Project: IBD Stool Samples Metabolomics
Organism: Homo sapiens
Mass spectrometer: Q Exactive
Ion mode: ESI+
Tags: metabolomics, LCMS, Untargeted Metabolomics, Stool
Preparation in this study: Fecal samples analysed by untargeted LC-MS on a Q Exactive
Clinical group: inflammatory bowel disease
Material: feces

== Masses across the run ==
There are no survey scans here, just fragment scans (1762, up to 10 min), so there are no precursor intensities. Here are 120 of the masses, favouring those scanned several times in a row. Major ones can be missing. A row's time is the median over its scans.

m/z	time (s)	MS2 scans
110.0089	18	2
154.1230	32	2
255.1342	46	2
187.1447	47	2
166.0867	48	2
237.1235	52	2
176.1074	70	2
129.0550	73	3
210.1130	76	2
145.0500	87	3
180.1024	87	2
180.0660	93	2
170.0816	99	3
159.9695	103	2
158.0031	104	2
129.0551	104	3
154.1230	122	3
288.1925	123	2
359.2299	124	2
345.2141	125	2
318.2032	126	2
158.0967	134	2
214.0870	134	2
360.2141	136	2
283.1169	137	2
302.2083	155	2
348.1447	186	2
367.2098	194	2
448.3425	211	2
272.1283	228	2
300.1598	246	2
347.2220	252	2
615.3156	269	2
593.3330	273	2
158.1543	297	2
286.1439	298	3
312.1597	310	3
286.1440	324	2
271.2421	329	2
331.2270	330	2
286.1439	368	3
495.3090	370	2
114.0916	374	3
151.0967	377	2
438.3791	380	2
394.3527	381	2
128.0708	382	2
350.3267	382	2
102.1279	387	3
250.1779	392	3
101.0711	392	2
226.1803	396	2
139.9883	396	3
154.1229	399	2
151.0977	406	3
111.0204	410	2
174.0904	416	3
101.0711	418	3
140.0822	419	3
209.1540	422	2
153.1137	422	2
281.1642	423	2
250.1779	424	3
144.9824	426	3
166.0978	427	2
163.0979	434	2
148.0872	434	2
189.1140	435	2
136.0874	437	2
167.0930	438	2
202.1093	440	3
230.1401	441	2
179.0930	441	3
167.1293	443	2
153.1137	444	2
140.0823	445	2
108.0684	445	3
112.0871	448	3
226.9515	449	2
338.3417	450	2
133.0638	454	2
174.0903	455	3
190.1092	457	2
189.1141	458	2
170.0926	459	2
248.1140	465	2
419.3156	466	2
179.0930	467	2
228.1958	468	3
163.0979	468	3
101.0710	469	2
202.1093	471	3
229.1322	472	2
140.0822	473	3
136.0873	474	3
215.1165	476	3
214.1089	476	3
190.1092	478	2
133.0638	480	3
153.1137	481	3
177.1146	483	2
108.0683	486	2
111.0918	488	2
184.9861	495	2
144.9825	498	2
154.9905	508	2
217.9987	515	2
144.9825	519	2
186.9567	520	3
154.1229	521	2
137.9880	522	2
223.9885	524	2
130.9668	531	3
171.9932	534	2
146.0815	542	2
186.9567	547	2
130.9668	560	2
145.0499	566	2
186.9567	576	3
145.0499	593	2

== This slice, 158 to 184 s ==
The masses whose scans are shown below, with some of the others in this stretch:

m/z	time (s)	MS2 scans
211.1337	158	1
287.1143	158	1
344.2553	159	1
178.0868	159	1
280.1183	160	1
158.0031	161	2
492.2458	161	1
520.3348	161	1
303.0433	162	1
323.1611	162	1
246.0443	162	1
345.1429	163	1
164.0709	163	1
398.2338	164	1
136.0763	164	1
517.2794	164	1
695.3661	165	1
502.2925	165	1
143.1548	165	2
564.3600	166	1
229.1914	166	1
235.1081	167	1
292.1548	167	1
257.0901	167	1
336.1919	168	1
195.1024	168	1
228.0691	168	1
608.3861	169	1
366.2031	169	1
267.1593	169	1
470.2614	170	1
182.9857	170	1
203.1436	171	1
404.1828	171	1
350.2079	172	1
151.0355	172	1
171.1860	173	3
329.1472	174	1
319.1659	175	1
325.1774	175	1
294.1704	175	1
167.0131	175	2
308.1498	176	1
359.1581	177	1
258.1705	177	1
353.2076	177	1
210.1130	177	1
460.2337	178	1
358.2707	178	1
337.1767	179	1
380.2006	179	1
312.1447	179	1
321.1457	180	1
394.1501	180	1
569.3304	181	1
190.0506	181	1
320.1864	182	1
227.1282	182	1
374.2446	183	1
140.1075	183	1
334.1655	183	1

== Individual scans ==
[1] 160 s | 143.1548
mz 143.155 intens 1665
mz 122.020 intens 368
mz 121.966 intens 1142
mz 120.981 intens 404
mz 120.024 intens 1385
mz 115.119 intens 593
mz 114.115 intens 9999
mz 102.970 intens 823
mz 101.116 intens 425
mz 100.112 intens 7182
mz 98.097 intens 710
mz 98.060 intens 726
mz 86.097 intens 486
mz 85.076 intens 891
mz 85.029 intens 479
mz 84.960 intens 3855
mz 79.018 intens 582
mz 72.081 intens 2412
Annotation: Likely formula C8H18N2 ([M+H]+, ion C8H19N2+). Confidence 0.82.
Peaks: 143.155 C8H19N2+ precursor | 100.112 C6H14N+ (C2H5N lost) | 98.097 C6H12N+ (C2H7N lost) | 86.097 C5H12N+ (C3H7N lost) | 85.076 C4H9N2+ (C4H10 lost) | 72.081 C4H10N+ (C4H9N lost)

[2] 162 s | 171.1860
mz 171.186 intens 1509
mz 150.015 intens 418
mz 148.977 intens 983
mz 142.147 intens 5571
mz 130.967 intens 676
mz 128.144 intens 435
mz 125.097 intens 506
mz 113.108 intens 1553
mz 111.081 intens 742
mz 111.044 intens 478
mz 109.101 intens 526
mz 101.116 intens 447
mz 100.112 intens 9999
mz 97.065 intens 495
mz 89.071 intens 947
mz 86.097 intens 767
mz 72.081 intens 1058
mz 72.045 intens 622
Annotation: Likely formula C10H22N2 ([M+H]+, ion C10H23N2+). Confidence 0.87.
Peaks: 171.186 C10H23N2+ precursor | 128.144 C8H18N+ (C2H5N lost) | 113.108 C6H13N2+ (C4H10 lost) | 100.112 C6H14N+ (C4H9N lost) | 86.097 C5H12N+ (C5H11N lost) | 72.081 C4H10N+ (C6H13N lost)
Candidates for C10H22N2 [M+H]+, with the chance of each: N,N,N',N'-tetraethylethene-1,2-diamine, CCN(C=CN(CC)CC)CC: 0.17 | other: 0.83

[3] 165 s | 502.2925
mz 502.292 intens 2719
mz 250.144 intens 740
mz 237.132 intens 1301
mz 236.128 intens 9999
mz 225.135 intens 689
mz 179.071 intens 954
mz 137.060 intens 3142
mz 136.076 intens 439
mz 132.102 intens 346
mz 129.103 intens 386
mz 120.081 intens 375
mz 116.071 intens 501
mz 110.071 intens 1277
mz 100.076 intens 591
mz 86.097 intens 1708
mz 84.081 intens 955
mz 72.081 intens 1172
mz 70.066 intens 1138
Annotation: Composition C27H40N3O6+; not identified further. Confidence 1.00. Class: Phenols.
Peaks: 502.292 C27H40N3O6+ precursor | 250.144 C14H20NO3+ | 236.128 C13H18NO3+ | 179.071 C10H11O3+ | 137.060 C8H9O2+ | 136.076 C8H10NO+ | 116.071 C5H10NO2+ | 110.071 C5H8N3+ | 100.076 C5H10NO+ | 86.097 C5H12N+ | 84.081 C5H10N+ | 72.081 C4H10N+ | 70.066 C4H8N+

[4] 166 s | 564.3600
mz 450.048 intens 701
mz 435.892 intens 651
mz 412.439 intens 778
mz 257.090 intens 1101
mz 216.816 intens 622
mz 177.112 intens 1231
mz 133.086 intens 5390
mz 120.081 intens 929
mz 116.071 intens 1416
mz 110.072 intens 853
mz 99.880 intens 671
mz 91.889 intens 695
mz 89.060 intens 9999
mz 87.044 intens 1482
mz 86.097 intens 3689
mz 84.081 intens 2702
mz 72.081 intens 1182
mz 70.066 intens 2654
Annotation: Composition C24H54NO13+; not identified further. Confidence 1.00. Class: Organooxygen compounds.
Peaks: 257.090 C11H15NO6+• | 177.112 C8H17O4+ | 133.086 C6H13O3+ | 89.060 C4H9O2+ | 87.044 C4H7O2+

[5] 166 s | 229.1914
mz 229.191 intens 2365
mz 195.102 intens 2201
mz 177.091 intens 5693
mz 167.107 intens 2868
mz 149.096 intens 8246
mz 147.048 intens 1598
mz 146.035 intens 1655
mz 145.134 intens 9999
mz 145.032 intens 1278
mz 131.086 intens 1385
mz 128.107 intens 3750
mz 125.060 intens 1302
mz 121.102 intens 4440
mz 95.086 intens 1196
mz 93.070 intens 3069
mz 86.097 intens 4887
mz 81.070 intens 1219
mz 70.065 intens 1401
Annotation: Likely formula C12H24N2O2 ([M+H]+, ion C12H25N2O2+). Confidence 0.93. Class: Carboximidic acids and derivatives. A better scan would help confirm this.
Peaks: 229.191 C12H25N2O2+ precursor | 145.134 C7H17N2O+ (C5H8O lost) | 128.107 C7H14NO+ (C5H11NO lost) | 125.060 C7H9O2+ | 121.102 C9H13+ | 95.086 C7H11+ (C5H14N2O2 lost) | 93.070 C7H9+ | 86.097 C5H12N+ (C7H13NO2 lost) | 81.070 C6H9+ (C6H16N2O2 lost) | 70.065 C4H8N+ (C8H17NO2 lost)
Candidates for C12H24N2O2 [M+H]+, with the chance of each: CCCCC(=O)NCCCCCNC(C)=O (in silico): 0.14 | CC(=O)NCCCCCNC(=O)CC(C)C (in silico): 0.06 | other: 0.80

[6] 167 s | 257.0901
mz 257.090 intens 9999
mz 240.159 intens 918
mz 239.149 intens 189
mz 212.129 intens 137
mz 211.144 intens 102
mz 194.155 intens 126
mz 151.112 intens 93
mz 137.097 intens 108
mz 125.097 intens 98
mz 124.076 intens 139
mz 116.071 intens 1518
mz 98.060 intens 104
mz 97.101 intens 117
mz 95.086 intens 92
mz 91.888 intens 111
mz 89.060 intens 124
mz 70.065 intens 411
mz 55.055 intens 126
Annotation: Composition C12H14N2NaO3+; not identified further. This ion alone may not settle the call. Confidence 0.94.
Peaks: 257.090 C12H14N2NaO3+ precursor | 137.097 C9H13O+ (C3HN2NaO2 lost) | 125.097 C8H13O+ (C4HN2NaO2 lost) | 124.076 C7H10NO+ (C5H4NNaO2 lost) | 116.071 C5H10NO2+ (C7H4NNaO lost) | 98.060 C5H8NO+ (C7H6NNaO2 lost) | 95.086 C7H11+ (C5H3N2NaO3 lost) | 70.065 C4H8N+ (C8H6NNaO3 lost) | 55.055 C4H7+

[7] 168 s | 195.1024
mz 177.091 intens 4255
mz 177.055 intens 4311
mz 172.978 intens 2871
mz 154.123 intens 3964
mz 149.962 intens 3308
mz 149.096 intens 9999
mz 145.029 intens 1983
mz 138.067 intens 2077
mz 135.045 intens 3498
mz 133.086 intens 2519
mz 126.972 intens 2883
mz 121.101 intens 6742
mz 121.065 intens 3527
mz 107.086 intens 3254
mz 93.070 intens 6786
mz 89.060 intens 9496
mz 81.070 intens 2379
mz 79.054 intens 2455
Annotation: Neutral losses: H2O to 177.091, CH2O2 to 149.096, C2H2O3 to 121.101. Low-mass fragments fit 149.096 C10H13O+, 138.067 C6H8N3O+, 121.101 C9H13+, 121.065 C8H9O+, 107.086 C8H11+, 93.070 C7H9+, 89.060 C4H9O2+, 81.070 C6H9+, 79.054 C6H7+. Commonly read as 89.060 (polyethylene glycol unit), though other structures fit.

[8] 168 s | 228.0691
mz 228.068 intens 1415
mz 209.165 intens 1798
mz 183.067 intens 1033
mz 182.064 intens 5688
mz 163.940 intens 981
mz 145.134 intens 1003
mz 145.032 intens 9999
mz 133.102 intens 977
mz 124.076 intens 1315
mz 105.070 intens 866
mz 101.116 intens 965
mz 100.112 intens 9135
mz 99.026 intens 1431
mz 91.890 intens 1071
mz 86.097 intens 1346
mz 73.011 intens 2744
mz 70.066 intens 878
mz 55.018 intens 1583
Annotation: Ion formula probably C10H14NO3S+. Confidence 0.74.
Peaks: 228.068 C10H14NO3S+ precursor | 182.064 C9H12NOS+ (CH2O2 lost) | 145.032 C6H9O2S+ (C4H5NO lost) | 133.102 C10H13+ (HNO3S lost) | 124.076 C7H10NO+ (C3H4O2S lost) | 105.070 C8H9+ (C2H5NO3S lost) | 99.026 C5H7S+ (C5H7NO3 lost) | 73.011 C3H5S+ (C7H9NO3 lost) | 70.066 C4H8N+ (C6H6O3S lost) | 55.018 C3H3O+ (C7H11NO2S lost)
Candidates for C10H13NO3S [M+H]+, with the chance of each: C=CCSCC(NC(=O)C#CC)C(=O)O (in silico): 0.11 | other: 0.89

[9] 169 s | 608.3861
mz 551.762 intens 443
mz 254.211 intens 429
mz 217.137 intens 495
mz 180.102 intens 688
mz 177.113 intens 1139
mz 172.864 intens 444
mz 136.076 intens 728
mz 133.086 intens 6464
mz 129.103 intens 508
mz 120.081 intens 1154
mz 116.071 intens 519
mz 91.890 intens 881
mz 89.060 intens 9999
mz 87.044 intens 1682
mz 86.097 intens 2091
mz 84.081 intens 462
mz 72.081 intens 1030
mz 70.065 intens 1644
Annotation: Composition C26H58NO14+; not identified further. Confidence 1.00. Class: Organooxygen compounds.
Peaks: 254.211 C15H28NO2+ | 180.102 C10H14NO2+ | 177.113 C8H17O4+ | 133.086 C6H13O3+ | 89.060 C4H9O2+ | 87.044 C4H7O2+

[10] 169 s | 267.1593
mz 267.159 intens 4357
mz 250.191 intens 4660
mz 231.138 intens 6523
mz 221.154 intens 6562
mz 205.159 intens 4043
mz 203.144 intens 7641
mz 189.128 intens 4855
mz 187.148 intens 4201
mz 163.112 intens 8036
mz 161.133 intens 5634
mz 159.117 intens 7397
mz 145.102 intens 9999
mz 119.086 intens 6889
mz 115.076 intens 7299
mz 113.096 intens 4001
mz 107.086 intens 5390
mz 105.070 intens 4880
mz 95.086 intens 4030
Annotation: Composition C15H23O4+; not identified further. Confidence 1.00.
Peaks: 267.159 C15H23O4+ precursor | 231.138 C15H19O2+ (2 H2O lost) | 221.154 C14H21O2+ (CH2O2 lost) | 205.159 C14H21O+ (CH2O3 lost) | 203.144 C14H19O+ (CH2O2 + H2O lost) | 189.128 C13H17O+ (C2H6O3 lost) | 187.148 C14H19+ (CH4O4 lost) | 163.112 C11H15O+ (C4H8O3 lost) | 161.133 C12H17+ (C3H6O4 lost) | 159.117 C12H15+ (C3H8O4 lost) | 145.102 C11H13+ (C4H10O4 lost) | 119.086 C9H11+ (C6H12O4 lost) | 115.076 C6H11O2+ (C9H12O2 lost) | 113.096 C7H13O+ (C8H10O3 lost) | 107.086 C8H11+ (C7H12O4 lost) | 105.070 C8H9+ (C7H14O4 lost) | 95.086 C7H11+ (C8H12O4 lost)

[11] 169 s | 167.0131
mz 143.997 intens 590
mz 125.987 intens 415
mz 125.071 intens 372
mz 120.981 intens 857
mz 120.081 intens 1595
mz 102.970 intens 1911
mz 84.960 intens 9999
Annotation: Likely calcium adduct ion: CaC5H7N2O2+. Confidence 0.86.

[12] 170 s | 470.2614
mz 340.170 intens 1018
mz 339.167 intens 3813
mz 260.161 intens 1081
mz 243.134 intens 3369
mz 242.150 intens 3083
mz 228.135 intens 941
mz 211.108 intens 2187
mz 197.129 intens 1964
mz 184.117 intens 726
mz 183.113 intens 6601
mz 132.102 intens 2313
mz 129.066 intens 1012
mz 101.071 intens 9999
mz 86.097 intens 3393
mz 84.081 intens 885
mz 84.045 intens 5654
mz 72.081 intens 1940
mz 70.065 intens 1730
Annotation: Likely formula C21H35N5O7 ([M+H]+, ion C21H36N5O7+). Confidence 0.96. Class: Polypeptides.
Peaks: 339.167 C15H23N4O5+ (C6H13NO2 lost) | 260.161 C11H22N3O4+ | 243.134 C11H19N2O4+ | 242.150 C11H20N3O3+ | 228.135 C10H18N3O3+ | 211.108 C10H15N2O3+ | 197.129 C10H17N2O2+ | 183.113 C9H15N2O2+ | 132.102 C6H14NO2+ | 129.066 C5H9N2O2+ | 101.071 C4H9N2O+ | 86.097 C5H12N+ | 84.081 C5H10N+ | 84.045 C4H6NO+ | 72.081 C4H10N+ | 70.065 C4H8N+

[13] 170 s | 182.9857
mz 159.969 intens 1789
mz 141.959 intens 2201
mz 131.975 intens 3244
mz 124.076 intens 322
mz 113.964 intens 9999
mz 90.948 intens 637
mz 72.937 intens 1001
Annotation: Likely inorganic or metal-containing ion. Confidence 0.80.

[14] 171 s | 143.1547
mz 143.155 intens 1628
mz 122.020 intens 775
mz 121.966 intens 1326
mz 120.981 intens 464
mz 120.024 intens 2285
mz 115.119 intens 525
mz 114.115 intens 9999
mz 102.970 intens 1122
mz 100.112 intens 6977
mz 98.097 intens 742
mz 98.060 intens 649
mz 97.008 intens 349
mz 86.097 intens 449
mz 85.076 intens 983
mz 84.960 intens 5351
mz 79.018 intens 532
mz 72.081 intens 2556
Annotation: Likely formula C8H18N2 ([M+H]+, ion C8H19N2+). Confidence 0.74.
Peaks: 143.155 C8H19N2+ precursor | 100.112 C6H14N+ (C2H5N lost) | 98.097 C6H12N+ (C2H7N lost) | 86.097 C5H12N+ (C3H7N lost) | 85.076 C4H9N2+ (C4H10 lost) | 72.081 C4H10N+ (C4H9N lost)

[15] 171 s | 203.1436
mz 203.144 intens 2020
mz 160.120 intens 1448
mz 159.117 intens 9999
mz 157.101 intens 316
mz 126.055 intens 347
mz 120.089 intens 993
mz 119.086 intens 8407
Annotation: Composition C14H19O+; not identified further. Confidence 0.99.
Peaks: 203.144 C14H19O+ precursor | 159.117 C12H15+ (C2H4O lost) | 119.086 C9H11+ (C5H8O lost)

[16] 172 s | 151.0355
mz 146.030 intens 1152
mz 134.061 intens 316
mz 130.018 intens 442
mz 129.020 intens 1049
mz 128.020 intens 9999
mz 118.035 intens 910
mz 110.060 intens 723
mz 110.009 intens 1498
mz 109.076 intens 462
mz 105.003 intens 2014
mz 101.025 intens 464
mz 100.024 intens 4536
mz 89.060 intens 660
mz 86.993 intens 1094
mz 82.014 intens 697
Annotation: Likely magnesium adduct ion: MgC5H7N2O2+. Confidence 0.79.

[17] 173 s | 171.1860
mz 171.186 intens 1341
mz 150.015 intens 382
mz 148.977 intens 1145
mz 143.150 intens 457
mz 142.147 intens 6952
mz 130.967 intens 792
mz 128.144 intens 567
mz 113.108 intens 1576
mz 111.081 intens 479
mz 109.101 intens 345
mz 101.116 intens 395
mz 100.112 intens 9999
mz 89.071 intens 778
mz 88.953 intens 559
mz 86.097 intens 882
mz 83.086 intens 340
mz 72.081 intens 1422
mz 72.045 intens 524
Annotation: Likely formula C10H22N2 ([M+H]+, ion C10H23N2+). Confidence 0.88.
Peaks: 171.186 C10H23N2+ precursor | 128.144 C8H18N+ (C2H5N lost) | 113.108 C6H13N2+ (C4H10 lost) | 100.112 C6H14N+ (C4H9N lost) | 86.097 C5H12N+ (C5H11N lost) | 72.081 C4H10N+ (C6H13N lost)
Candidates for C10H22N2 [M+H]+, with the chance of each: N,N,N',N'-tetraethylethene-1,2-diamine, CCN(C=CN(CC)CC)CC: 0.17 | other: 0.83

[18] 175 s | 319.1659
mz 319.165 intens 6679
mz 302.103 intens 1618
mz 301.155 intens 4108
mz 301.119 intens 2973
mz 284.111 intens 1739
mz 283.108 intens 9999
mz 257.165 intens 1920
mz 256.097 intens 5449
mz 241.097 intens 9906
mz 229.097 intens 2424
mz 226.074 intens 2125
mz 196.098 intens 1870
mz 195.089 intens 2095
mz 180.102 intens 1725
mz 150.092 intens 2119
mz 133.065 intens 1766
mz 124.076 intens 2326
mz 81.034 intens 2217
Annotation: Likely formula C17H22N2O4 ([M+H]+, ion C17H23N2O4+). A better scan would help confirm this. Confidence 0.74.
Peaks: 319.165 C17H23N2O4+ precursor | 301.155 C17H21N2O3+ (H2O lost) | 257.165 C16H21N2O+ (CH2O3 lost) | 256.097 C15H14NO3+ | 241.097 C14H13N2O2+ | 229.097 C13H13N2O2+ (C4H10O2 lost) | 196.098 C10H14NO3+ (C7H9NO lost) | 195.089 C10H13NO3+• | 180.102 C10H14NO2+ (C7H9NO2 lost) | 150.092 C9H12NO+ (C8H11NO3 lost) | 133.065 C9H9O+ (C8H14N2O3 lost) | 124.076 C7H10NO+ (C10H13NO3 lost) | 81.034 C5H5O+
Candidates for C17H22N2O4 [M+H]+, with the chance of each: CCc1c(Cc2[nH]c(C(=O)O)c(C)c2CC)[nH]c(C(=O)O)c1C: 0.12 | other: 0.88

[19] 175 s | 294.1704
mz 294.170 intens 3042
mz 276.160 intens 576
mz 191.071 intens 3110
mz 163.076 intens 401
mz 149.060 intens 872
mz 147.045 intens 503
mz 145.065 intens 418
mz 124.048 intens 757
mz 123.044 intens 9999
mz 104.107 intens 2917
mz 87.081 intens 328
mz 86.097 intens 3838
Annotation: Composition C16H24NO4+; not identified further. Confidence 0.99. Class: Phenols.
Peaks: 294.170 C16H24NO4+ precursor | 276.160 C16H22NO3+ (H2O lost) | 191.071 C11H11O3+ (C5H13NO lost) | 163.076 C10H11O2+ (C6H13NO2 lost) | 149.060 C9H9O2+ (C7H15NO2 lost) | 147.045 C9H7O2+ (C7H17NO2 lost) | 145.065 C10H9O+ (C6H15NO3 lost) | 123.044 C7H7O2+ (C9H17NO2 lost) | 104.107 C5H14NO+ (C11H10O3 lost) | 86.097 C5H12N+

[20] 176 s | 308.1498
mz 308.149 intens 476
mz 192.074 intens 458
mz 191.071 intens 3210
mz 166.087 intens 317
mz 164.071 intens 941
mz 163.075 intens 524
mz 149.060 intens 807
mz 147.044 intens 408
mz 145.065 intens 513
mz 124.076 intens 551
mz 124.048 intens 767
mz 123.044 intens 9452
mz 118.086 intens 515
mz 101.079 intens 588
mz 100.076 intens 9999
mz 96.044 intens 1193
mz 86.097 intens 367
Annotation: Composition C16H22NO5+; not identified further. Confidence 0.93.
Peaks: 308.149 C16H22NO5+ precursor | 191.071 C11H11O3+ (C5H11NO2 lost) | 164.071 C9H10NO2+ (C7H12O3 lost) | 163.075 C10H11O2+ (C6H11NO3 lost) | 149.060 C9H9O2+ (C7H13NO3 lost) | 147.044 C9H7O2+ (C7H15NO3 lost) | 145.065 C10H9O+ (C6H13NO4 lost) | 124.076 C7H10NO+ (C9H12O4 lost) | 123.044 C7H7O2+ (C9H15NO3 lost) | 118.086 C5H12NO2+ (C11H10O3 lost) | 100.076 C5H10NO+ | 96.044 C5H6NO+

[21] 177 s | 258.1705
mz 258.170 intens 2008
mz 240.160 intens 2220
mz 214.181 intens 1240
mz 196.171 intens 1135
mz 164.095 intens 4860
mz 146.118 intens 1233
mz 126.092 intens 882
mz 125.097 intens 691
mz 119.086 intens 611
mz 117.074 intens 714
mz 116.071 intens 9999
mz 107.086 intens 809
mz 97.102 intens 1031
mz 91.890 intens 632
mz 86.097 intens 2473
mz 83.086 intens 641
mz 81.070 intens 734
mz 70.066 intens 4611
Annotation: Likely formula C13H23NO4 ([M+H]+, ion C13H24NO4+). Confidence 0.91. Class: Carboxylic acids and derivatives.
Peaks: 258.170 C13H24NO4+ precursor | 240.160 C13H22NO3+ (H2O lost) | 214.181 C12H24NO2+ (CO2 lost) | 146.118 C7H16NO2+ (C6H8O2 lost) | 126.092 C7H12NO+ (C6H12O3 lost) | 125.097 C8H13O+ (C5H11NO3 lost) | 119.086 C9H11+ | 116.071 C5H10NO2+ (C8H14O2 lost) | 107.086 C8H11+ (C5H13NO4 lost) | 97.102 C7H13+ (C6H11NO4 lost) | 86.097 C5H12N+ (C8H12O4 lost) | 83.086 C6H11+ (C7H13NO4 lost) | 81.070 C6H9+ (C7H15NO4 lost) | 70.066 C4H8N+ (C9H16O4 lost)
Candidates for C13H23NO4 [M+H]+, with the chance of each: CCCCCC(O)CC(=O)N1CCCC1C(=O)O (in silico): 0.15 | other: 0.85

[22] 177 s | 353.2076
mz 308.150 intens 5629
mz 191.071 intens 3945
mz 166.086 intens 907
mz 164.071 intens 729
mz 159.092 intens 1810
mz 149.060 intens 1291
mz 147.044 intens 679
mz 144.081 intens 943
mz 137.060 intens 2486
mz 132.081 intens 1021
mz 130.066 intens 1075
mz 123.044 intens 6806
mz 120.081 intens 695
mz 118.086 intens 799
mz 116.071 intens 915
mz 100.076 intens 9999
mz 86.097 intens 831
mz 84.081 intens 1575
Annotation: Neutral losses: C2H7N to 308.150. Tentative formulas, best first: C18H29N2O5+ 0.76. Under C18H29N2O5+: assigned ions: 308.150 C16H22NO5+, 191.071 C11H11O3+, 166.086 C9H12NO2+, 164.071 C9H10NO2+, 159.092 C10H11N2+, 149.060 C9H9O2+, 147.044 C9H7O2+, 144.081 C10H10N+, 137.060 C8H9O2+, 132.081 C9H10N+, 130.066 C9H8N+, 123.044 C7H7O2+, 120.081 C8H10N+, 118.086 C5H12NO2+, 116.071 C5H10NO2+, 100.076 C5H10NO+, 86.097 C5H12N+, 84.081 C5H10N+.

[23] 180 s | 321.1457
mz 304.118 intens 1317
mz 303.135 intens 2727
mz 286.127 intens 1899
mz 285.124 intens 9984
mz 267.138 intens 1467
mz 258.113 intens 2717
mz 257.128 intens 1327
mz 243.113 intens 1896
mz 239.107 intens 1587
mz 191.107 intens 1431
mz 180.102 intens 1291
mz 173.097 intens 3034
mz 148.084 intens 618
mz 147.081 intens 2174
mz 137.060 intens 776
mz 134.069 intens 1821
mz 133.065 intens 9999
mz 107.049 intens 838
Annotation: Neutral losses: H2O to 303.135. Tentative formulas, best first: C16H21N2O5+ 0.81. The first would be C16H20N2O5 as [M+H]+. Under C16H21N2O5+: assigned ions: 304.118 C16H18NO5+, 303.135 C16H19N2O4+, 285.124 C16H17N2O3+, 258.113 C15H16NO3+, 257.128 C15H17N2O2+, 243.113 C14H15N2O2+, 191.107 C12H15O2+, 180.102 C10H14NO2+, 173.097 C12H13O+, 147.081 C10H11O+, 137.060 C8H9O2+, 133.065 C9H9O+, 107.049 C7H7O+.

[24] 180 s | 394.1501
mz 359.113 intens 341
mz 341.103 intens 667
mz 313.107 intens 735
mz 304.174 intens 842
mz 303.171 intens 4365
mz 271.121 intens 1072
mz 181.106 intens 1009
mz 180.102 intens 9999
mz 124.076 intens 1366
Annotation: Composition C19H24NO8+; not identified further. Confidence 0.93.
Peaks: 341.103 C19H17O6+ (2 H2O + NH3 lost) | 313.107 C18H17O5+ | 271.121 C16H17NO3+• | 180.102 C10H14NO2+

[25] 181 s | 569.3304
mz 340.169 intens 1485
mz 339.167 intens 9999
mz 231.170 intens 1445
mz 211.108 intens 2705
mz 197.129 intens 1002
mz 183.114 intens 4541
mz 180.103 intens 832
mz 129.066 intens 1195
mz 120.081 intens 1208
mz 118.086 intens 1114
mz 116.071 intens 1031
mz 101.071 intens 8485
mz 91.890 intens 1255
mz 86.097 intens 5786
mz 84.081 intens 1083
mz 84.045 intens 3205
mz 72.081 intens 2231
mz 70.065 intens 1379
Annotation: Likely formula C26H44N6O8 ([M+H]+, ion C26H45N6O8+). Confidence 0.92. Class: Polypeptides.
Peaks: 339.167 C15H23N4O5+ | 231.170 C11H23N2O3+ | 211.108 C10H15N2O3+ | 197.129 C10H17N2O2+ | 183.114 C9H15N2O2+ | 180.103 C10H14NO2+ | 129.066 C5H9N2O2+ | 120.081 C8H10N+ | 118.086 C5H12NO2+ | 116.071 C5H10NO2+ | 101.071 C4H9N2O+ | 86.097 C5H12N+ | 84.081 C5H10N+ | 84.045 C4H6NO+ | 72.081 C4H10N+ | 70.065 C4H8N+
Candidates for C26H44N6O8 [M+H]+, with the chance of each: CCC(C)C(NC(=O)C(CCC(N)=O)NC(=O)C(NC(=O)C1CCC(=O)N1)C(C)C)C(=O)NC(C(=O)O)C(C)C (in silico): 0.06 | CC(C)CC(NC(=O)C(CCC(N)=O)NC(=O)C(NC(=O)C1CCC(=O)N1)C(C)C)C(=O)NC(C(=O)O)C(C)C (in silico): 0.05 | other: 0.89

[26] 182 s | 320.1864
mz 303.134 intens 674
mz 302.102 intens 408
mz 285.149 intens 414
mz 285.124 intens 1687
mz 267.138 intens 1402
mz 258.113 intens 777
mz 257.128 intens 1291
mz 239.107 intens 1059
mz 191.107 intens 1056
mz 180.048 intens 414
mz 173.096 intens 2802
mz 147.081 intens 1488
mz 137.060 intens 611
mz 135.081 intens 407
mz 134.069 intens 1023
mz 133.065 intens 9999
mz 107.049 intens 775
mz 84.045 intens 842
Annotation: Likely formula C18H22O4 ([M+NH4]+, ion C18H26NO4+). Confidence 0.96.
Peaks: 285.149 C18H21O3+ (H2O + NH3 lost) | 267.138 C18H19O2+ (2 H2O + NH3 lost) | 258.113 C15H16NO3+ | 239.107 C16H15O2+ | 191.107 C12H15O2+ (C6H11NO2 lost) | 173.096 C12H13O+ (C6H13NO3 lost) | 147.081 C10H11O+ (C8H15NO3 lost) | 137.060 C8H9O2+ (C10H17NO2 lost) | 135.081 C9H11O+ (C9H15NO3 lost) | 133.065 C9H9O+ (C9H17NO3 lost) | 107.049 C7H7O+

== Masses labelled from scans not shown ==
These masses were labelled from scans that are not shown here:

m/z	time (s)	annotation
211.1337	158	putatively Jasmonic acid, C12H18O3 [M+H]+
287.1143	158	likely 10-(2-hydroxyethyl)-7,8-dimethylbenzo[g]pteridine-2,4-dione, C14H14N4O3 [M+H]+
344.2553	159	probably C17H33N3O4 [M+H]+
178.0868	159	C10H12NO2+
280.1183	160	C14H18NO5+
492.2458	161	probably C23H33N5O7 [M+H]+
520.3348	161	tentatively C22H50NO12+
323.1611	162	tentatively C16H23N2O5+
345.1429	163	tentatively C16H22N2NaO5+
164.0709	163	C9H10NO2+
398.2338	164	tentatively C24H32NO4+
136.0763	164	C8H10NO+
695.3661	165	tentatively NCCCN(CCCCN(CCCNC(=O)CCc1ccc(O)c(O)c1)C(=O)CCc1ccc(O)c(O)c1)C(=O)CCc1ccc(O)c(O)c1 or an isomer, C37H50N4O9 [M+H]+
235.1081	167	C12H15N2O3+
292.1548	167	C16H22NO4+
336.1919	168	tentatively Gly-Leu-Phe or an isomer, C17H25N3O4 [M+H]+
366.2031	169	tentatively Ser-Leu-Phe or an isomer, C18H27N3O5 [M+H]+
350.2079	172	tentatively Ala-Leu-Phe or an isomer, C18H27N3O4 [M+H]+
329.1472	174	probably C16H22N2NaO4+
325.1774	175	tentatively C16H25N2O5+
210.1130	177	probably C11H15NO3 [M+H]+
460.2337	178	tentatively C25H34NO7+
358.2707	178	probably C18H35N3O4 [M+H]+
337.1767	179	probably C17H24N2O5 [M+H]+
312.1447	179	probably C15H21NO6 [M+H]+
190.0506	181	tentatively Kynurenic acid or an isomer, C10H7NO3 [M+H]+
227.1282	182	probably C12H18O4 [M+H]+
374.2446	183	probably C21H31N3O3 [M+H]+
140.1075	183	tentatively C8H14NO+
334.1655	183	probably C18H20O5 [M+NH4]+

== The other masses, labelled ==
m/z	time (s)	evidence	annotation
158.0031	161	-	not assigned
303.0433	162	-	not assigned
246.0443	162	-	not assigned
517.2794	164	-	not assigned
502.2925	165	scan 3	C27H40N3O6+
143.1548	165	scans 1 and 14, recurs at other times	probably C8H18N2 [M+H]+ (perhaps background, or a peak's tail)
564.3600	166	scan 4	C24H54NO13+
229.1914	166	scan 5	probably C12H24N2O2 [M+H]+
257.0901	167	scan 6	probably C12H14N2NaO3+
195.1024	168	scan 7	not assigned
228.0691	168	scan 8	tentatively C10H14NO3S+
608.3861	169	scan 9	C26H58NO14+
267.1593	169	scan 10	C15H23O4+
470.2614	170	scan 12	probably C21H35N5O7 [M+H]+
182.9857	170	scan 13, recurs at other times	probably an inorganic or metal-containing ion (perhaps background, or a peak's tail)
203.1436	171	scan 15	C14H19O+
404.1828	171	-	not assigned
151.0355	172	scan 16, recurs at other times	probably a magnesium adduct ion (perhaps background, or a peak's tail)
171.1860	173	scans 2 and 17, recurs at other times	probably C10H22N2 [M+H]+ (perhaps background, or a peak's tail)
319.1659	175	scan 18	probably C17H22N2O4 [M+H]+
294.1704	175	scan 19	C16H24NO4+
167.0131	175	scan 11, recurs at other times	probably a calcium adduct ion (perhaps background, or a peak's tail)
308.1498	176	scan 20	C16H22NO5+
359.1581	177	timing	probably [M+Na]+ of the molecule that gives 337.1767 (C17H24N2O5)
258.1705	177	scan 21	probably C13H23NO4 [M+H]+
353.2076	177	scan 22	not assigned
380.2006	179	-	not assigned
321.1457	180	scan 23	not assigned
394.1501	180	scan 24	C19H24NO8+
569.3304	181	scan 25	probably C26H44N6O8 [M+H]+
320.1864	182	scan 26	probably C18H22O4 [M+NH4]+

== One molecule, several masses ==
- At 179 s, 2 masses probably come from one molecule, C17H24N2O5: 337.1767 [M+H]+ and 359.1581 [M+Na]+.